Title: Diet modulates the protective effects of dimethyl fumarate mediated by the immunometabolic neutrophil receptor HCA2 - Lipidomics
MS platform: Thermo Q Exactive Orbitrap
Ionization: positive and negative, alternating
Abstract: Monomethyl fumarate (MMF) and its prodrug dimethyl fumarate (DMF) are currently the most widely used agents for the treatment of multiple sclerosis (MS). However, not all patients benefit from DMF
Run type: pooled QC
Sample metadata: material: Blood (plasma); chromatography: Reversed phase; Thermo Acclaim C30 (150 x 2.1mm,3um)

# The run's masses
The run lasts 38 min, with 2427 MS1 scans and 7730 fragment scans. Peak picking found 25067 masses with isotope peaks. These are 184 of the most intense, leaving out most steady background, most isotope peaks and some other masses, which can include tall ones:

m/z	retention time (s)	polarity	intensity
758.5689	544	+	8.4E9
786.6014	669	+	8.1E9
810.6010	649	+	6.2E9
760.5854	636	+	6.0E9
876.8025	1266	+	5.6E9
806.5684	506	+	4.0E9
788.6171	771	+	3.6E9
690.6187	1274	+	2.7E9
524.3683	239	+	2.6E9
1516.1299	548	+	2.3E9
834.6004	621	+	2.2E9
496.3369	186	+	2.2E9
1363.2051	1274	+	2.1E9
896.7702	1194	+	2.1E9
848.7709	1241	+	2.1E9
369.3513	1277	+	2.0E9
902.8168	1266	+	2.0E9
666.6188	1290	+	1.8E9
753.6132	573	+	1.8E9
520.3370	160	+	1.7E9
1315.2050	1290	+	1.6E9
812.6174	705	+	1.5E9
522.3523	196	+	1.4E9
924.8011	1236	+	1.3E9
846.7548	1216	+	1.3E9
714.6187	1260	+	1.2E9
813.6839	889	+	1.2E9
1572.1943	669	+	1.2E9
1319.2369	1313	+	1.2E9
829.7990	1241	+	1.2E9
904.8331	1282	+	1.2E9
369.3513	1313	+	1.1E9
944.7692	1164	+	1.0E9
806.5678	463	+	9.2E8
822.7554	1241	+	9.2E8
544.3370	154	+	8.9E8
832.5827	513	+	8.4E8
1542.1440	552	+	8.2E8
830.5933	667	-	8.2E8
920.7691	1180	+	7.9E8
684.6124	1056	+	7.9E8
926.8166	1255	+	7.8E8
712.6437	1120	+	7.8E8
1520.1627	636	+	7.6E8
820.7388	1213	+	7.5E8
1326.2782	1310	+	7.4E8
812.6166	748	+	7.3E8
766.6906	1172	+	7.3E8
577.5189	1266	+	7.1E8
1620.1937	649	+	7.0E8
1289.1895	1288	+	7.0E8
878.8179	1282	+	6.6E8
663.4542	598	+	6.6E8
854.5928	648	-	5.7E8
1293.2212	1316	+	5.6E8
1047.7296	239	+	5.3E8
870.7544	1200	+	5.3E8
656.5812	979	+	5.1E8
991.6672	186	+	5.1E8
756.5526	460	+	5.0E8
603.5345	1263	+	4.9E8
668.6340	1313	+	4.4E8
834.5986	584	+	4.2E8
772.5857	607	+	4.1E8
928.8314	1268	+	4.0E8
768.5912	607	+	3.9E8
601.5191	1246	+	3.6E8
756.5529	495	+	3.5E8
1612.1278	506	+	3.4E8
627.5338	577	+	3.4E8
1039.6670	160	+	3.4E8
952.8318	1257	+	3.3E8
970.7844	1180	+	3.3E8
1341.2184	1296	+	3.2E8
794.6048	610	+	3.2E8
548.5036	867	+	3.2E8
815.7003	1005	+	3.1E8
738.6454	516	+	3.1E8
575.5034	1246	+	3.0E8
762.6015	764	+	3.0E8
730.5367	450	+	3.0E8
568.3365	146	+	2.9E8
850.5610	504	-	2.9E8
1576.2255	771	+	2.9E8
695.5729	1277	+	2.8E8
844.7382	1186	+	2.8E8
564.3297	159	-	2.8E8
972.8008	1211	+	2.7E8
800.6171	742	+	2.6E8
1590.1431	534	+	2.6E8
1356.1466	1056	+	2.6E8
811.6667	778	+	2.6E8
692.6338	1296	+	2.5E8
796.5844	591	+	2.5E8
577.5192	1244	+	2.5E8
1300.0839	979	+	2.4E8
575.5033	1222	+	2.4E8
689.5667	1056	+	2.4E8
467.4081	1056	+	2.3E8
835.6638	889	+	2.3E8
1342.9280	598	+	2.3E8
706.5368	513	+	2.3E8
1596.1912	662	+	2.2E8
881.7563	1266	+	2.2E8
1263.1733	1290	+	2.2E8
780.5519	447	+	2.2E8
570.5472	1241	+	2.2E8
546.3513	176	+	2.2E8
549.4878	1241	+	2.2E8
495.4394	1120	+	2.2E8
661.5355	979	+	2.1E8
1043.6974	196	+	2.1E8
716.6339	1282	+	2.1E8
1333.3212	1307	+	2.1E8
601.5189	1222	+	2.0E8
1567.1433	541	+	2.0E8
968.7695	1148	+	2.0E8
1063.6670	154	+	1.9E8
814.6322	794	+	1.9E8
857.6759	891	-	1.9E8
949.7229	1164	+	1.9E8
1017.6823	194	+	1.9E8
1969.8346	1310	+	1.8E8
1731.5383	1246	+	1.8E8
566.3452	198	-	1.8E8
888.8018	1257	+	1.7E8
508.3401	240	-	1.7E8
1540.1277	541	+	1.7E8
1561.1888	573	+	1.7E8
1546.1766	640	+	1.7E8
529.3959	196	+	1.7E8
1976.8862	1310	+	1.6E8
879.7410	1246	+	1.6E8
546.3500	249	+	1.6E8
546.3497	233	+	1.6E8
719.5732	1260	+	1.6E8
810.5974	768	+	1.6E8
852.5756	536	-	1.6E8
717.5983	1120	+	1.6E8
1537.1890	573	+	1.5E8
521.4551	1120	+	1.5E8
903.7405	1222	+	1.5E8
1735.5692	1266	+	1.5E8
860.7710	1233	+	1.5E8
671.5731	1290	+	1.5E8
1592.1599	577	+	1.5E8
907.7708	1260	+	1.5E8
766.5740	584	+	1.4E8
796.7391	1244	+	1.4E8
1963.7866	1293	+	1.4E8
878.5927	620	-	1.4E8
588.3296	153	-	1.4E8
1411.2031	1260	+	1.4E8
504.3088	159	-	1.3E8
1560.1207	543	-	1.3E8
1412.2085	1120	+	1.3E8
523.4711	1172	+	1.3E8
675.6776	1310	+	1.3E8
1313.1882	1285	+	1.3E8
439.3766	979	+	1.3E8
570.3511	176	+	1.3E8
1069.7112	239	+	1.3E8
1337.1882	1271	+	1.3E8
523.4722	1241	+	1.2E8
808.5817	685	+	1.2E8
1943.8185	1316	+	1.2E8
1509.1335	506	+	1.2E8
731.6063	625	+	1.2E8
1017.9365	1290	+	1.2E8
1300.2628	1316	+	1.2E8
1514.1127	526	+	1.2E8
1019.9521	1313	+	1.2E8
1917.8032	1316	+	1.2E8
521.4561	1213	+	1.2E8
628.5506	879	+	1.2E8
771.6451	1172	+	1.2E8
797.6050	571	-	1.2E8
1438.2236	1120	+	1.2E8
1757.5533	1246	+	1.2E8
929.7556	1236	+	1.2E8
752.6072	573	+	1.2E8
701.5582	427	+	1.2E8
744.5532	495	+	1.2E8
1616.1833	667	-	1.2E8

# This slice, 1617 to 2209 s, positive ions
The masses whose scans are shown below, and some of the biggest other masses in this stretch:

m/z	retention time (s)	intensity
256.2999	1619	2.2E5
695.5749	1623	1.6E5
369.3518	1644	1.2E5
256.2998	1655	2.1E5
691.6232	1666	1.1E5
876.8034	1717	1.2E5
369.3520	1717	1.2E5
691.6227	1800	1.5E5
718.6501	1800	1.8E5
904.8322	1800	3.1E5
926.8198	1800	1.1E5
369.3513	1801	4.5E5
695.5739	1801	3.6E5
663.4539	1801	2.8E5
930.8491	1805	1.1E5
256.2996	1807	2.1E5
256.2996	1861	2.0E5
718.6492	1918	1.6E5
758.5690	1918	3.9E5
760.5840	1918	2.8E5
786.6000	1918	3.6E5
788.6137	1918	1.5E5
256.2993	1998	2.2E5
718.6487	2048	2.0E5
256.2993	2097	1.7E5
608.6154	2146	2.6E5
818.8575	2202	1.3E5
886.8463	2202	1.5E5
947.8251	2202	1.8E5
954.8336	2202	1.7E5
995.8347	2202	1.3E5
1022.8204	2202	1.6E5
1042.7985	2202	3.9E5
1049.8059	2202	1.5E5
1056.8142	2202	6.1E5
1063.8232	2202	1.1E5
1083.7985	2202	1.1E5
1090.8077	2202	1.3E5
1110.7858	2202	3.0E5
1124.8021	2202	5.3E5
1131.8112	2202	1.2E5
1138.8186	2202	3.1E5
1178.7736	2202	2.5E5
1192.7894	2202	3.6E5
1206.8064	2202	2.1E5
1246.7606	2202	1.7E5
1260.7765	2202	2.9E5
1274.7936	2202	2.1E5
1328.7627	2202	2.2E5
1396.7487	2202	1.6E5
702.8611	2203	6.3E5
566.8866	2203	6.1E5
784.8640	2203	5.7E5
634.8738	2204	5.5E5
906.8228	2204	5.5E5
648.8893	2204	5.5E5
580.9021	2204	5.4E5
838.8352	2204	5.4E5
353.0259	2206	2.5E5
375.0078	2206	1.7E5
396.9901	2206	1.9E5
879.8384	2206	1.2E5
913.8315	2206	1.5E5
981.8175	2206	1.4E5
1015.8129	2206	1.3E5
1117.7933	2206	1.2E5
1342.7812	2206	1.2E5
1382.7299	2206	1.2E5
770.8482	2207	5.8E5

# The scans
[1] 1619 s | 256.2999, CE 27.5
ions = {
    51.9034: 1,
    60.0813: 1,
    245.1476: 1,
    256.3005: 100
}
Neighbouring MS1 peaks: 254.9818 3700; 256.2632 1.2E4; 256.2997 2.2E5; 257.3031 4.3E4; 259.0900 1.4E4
The ion is C17H38N+. Likely class: Organonitrogen compounds.
Annotated peaks: 60.0813: C3H10N+; 256.3005: precursor
Chance of each structure for C17H38N [M]+: Trimethyltetradecylammonium, CCCCCCCCCCCCCC[N+](C)(C)C (41%); not listed (59%)

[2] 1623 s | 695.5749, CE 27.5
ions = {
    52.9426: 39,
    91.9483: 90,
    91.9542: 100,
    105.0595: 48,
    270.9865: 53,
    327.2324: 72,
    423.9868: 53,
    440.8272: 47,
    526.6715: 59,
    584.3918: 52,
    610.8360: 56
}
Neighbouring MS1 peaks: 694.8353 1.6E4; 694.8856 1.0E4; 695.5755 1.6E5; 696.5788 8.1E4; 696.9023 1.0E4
Reads as inorganic or metal-containing ion.

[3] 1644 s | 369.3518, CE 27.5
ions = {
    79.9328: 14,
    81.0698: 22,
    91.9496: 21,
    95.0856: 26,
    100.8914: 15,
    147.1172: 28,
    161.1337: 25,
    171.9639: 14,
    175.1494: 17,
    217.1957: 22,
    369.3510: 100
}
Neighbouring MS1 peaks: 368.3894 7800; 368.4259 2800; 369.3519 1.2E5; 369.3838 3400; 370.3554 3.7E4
Tentative composition C27H45+.
Annotated peaks: 81.0698: C6H9+; 95.0856: C7H11+; 147.1172: C11H15+; 161.1337: C12H17+; 175.1494: C13H19+; 217.1957: C16H25+; 369.3510: precursor
Chance of each structure: 5beta-cholestane-3alpha,7alpha-diol, CC(C)CCCC(C)C1CCC2C3C(O)CC4CC(O)CCC4(C)C3CCC12C as [M+H-2H2O]+ (9%); 5-beta-cholestan-3-beta,6-beta-diol, CC(C)CCCC(C)C1CCC2C3CC(O)C4CC(O)CCC4(C)C3CCC12C as [M+H-2H2O]+ (4%); C=C1CCC2(C)C(=CCC3C2CCC2(C)C(CCCCC(C)C)CCC32)C1 as [M+H]+ (4%); not listed (83%)

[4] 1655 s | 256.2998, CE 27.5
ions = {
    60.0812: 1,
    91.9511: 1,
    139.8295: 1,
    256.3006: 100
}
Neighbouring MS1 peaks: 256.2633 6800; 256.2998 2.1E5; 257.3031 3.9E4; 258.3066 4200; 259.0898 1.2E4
The ion is C17H38N+. Likely class: Organonitrogen compounds.
Annotated peaks: 60.0812: C3H10N+; 256.3006: precursor

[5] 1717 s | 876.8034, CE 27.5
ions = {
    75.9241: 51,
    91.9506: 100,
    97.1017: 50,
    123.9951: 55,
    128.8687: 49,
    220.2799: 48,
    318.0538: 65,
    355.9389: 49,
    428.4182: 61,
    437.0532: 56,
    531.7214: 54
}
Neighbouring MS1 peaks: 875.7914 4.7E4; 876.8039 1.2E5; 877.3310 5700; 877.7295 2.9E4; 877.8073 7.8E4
Tentative composition C55H106NO6+. Some main peaks are unassigned, so the spectrum may be mixed.

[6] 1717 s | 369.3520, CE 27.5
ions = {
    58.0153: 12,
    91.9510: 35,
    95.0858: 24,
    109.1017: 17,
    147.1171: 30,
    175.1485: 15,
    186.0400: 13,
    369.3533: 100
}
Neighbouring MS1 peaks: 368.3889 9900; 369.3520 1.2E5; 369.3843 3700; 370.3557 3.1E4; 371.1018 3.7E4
Tentative composition C27H45+. This spectrum alone may not be enough to confirm it.
Annotated peaks: 95.0858: C7H11+; 109.1017: C8H13+; 147.1171: C11H15+; 175.1485: C13H19+; 369.3533: precursor

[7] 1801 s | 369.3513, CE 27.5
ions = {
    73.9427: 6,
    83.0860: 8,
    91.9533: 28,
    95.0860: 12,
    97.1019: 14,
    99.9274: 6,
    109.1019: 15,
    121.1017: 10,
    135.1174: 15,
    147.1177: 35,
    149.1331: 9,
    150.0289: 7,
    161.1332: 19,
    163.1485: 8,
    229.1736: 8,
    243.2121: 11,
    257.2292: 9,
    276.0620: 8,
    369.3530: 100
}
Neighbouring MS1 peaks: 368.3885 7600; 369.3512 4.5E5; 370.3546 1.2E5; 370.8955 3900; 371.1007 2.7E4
The ion is C27H45+.
Annotated peaks: 83.0860: C6H11+; 95.0860: C7H11+; 97.1019: C7H13+; 109.1019: C8H13+; 121.1017: C9H13+; 135.1174: C10H15+; 147.1177: C11H15+; 149.1331: C11H17+; 161.1332: C12H17+; 163.1485: C12H19+; 243.2121: C18H27+; 257.2292: C19H29+; 369.3530: precursor

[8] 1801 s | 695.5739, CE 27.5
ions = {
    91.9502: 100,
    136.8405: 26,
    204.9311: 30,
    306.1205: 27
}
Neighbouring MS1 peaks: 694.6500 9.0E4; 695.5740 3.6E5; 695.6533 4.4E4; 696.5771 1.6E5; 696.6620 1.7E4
Reads as inorganic or metal-containing ion.

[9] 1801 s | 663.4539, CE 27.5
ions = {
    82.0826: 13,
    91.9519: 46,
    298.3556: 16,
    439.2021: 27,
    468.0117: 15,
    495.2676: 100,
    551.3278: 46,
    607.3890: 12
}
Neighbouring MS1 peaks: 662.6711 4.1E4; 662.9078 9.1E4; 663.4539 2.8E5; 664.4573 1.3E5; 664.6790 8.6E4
[M+H]+ of C42H63O4P; probably Tris(2,4-di-tert-butylphenyl)phosphate, CC(C)(C)c1ccc(OP(=O)(Oc2ccc(C(C)(C)C)cc2C(C)(C)C)Oc2ccc(C(C)(C)C)cc2C(C)(C)C)c(C(C)(C)C)c1 or a near isomer.
Annotated peaks: 439.2021: C26H32O4P+; 495.2676: C30H40O4P+; 551.3278: C34H48O4P+; 607.3890: C38H56O4P+
Chance of each structure for C42H63O4P [M+H]+: Tris(2,4-di-tert-butylphenyl)phosphate, CC(C)(C)c1ccc(OP(=O)(Oc2ccc(C(C)(C)C)cc2C(C)(C)C)Oc2ccc(C(C)(C)C)cc2C(C)(C)C)c(C(C)(C)C)c1 (37%); tris(3,5-ditert-butylphenyl) phosphate, CC(C)(C)c1cc(OP(=O)(Oc2cc(C(C)(C)C)cc(C(C)(C)C)c2)Oc2cc(C(C)(C)C)cc(C(C)(C)C)c2)cc(C(C)(C)C)c1 (4%); not listed (59%)

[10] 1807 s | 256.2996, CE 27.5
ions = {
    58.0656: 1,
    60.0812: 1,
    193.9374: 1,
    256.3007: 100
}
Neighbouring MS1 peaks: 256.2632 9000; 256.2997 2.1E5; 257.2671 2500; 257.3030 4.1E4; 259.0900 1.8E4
The ion is C17H38N+.
Annotated peaks: 58.0656: C3H8N+; 60.0812: C3H10N+; 256.3007: precursor

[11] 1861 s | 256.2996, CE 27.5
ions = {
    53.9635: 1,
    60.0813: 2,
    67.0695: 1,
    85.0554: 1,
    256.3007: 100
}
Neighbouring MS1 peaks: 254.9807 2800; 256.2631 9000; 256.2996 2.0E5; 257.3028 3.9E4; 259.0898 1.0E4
The ion is C17H38N+. Likely class: Organonitrogen compounds.
Annotated peaks: 60.0813: C3H10N+; 256.3007: precursor

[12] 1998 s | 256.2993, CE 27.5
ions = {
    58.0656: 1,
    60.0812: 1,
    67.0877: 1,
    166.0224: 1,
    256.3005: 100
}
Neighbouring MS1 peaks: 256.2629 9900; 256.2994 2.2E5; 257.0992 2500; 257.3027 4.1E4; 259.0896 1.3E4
The ion is C17H38N+. Likely class: Organonitrogen compounds.
Annotated peaks: 58.0656: C3H8N+; 60.0812: C3H10N+; 256.3005: precursor

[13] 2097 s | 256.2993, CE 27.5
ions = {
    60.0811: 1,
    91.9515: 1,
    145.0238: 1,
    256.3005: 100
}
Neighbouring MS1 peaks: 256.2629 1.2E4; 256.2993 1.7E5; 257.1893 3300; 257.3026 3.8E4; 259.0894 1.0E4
The ion is C17H38N+. Likely class: Organonitrogen compounds.
Annotated peaks: 60.0811: C3H10N+; 256.3005: precursor

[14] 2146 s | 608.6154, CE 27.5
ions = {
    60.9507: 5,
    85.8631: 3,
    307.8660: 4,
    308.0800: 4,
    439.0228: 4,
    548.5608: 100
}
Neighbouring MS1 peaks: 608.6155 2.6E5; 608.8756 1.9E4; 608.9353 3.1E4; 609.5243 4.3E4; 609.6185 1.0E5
Reads as inorganic or metal-containing ion.

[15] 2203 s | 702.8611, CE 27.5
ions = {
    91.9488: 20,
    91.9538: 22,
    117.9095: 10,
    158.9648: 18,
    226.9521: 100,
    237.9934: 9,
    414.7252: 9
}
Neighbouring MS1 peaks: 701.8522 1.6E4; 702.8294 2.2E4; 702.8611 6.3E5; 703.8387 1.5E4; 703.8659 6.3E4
Reads as salt cluster ion.

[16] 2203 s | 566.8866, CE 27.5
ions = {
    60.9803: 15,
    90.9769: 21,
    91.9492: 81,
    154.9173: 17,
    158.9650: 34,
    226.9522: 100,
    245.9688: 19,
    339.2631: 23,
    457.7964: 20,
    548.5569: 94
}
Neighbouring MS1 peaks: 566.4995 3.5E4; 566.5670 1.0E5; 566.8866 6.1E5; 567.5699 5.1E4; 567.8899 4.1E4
Reads as salt cluster ion.

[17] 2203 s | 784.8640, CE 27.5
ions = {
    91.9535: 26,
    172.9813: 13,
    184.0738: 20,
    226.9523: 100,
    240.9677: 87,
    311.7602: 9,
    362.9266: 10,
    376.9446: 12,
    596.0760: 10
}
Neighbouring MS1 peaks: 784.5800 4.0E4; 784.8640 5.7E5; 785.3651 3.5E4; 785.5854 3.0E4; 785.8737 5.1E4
Reads as salt cluster ion (C12H13O22Na12+).

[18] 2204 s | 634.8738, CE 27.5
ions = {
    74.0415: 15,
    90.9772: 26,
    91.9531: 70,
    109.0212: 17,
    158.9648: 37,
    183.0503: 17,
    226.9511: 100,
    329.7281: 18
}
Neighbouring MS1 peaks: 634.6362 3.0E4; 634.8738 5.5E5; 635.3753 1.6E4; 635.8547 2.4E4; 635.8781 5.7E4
Reads as salt cluster ion.

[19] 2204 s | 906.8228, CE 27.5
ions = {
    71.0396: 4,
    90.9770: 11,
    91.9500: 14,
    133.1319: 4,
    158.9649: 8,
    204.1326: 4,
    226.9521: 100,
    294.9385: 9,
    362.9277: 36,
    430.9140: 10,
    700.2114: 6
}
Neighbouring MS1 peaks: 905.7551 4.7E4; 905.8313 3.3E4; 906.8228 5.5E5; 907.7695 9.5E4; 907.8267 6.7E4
Reads as salt cluster ion.

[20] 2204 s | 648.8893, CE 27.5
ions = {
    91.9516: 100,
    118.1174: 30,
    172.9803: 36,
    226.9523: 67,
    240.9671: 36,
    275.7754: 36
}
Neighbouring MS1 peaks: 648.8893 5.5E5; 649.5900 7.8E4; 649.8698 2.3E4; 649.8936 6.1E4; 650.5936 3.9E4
Reads as inorganic or metal-containing ion.

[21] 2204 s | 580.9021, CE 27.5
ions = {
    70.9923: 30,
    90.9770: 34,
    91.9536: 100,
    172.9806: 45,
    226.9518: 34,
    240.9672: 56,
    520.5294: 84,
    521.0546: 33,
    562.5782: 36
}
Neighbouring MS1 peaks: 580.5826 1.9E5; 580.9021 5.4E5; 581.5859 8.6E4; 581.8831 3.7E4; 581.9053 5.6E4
Reads as inorganic or metal-containing ion.

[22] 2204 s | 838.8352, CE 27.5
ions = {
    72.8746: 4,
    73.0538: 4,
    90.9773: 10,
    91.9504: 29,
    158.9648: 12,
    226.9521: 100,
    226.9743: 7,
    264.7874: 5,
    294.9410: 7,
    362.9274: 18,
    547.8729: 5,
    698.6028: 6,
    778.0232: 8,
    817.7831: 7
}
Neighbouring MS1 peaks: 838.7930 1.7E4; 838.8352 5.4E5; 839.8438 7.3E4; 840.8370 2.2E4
Reads as salt cluster ion. A better scan would help confirm this.

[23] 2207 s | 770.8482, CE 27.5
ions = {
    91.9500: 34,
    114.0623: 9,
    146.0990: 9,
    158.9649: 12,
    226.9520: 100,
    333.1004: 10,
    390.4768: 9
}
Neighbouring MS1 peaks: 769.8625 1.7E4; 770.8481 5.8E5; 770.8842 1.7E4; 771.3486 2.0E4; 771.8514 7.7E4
Reads as salt cluster ion.

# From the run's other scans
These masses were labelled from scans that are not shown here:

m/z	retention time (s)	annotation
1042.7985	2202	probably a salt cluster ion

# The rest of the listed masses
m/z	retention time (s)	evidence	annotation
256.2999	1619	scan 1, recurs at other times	C17H38N+ (perhaps background, or a peak's tail)
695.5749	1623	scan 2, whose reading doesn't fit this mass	unknown
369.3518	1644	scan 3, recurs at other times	tentatively C27H45+ (perhaps background, or a peak's tail)
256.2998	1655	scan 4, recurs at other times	C17H38N+ (perhaps background, or a peak's tail)
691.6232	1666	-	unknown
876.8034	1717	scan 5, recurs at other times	tentatively C55H106NO6+ (the spectrum may be mixed) (perhaps background, or a peak's tail)
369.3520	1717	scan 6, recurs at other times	tentatively C27H45+ (perhaps background, or a peak's tail)
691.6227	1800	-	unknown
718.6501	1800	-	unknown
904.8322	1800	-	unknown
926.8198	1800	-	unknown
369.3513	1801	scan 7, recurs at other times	C27H45+ (perhaps background, or a peak's tail)
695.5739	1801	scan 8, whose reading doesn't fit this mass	unknown
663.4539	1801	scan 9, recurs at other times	likely Tris(2,4-di-tert-butylphenyl)phosphate or an isomer, C42H63O4P [M+H]+, usually a lab contaminant (perhaps background, or a peak's tail)
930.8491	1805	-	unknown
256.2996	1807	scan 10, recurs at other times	C17H38N+ (perhaps background, or a peak's tail)
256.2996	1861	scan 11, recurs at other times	C17H38N+ (perhaps background, or a peak's tail)
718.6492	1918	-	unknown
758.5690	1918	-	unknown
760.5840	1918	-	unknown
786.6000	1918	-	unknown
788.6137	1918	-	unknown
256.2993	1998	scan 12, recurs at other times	C17H38N+ (perhaps background, or a peak's tail)
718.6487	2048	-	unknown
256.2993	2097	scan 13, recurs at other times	C17H38N+ (perhaps background, or a peak's tail)
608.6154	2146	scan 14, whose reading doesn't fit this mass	unknown
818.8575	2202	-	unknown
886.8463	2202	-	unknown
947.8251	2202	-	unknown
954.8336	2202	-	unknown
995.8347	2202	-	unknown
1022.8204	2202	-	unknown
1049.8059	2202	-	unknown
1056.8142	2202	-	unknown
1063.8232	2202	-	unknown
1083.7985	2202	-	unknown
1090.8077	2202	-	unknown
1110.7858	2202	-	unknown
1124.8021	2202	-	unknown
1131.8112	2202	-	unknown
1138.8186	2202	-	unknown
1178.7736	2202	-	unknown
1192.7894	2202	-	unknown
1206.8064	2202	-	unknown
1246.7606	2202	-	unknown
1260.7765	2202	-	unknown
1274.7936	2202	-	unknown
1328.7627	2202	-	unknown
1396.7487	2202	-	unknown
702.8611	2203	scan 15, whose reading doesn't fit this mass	unknown
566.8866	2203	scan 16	probably a salt cluster ion
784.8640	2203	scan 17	probably a salt cluster ion
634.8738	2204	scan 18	probably a salt cluster ion
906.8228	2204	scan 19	probably a salt cluster ion
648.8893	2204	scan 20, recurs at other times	probably an inorganic or metal-containing ion (perhaps background, or a peak's tail)
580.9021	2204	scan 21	probably an inorganic or metal-containing ion
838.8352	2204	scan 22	probably a salt cluster ion
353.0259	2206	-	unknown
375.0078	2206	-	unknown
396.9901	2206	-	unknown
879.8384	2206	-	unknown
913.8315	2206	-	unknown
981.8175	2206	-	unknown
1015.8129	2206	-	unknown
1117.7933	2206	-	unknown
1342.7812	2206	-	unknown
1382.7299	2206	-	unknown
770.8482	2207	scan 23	probably a salt cluster ion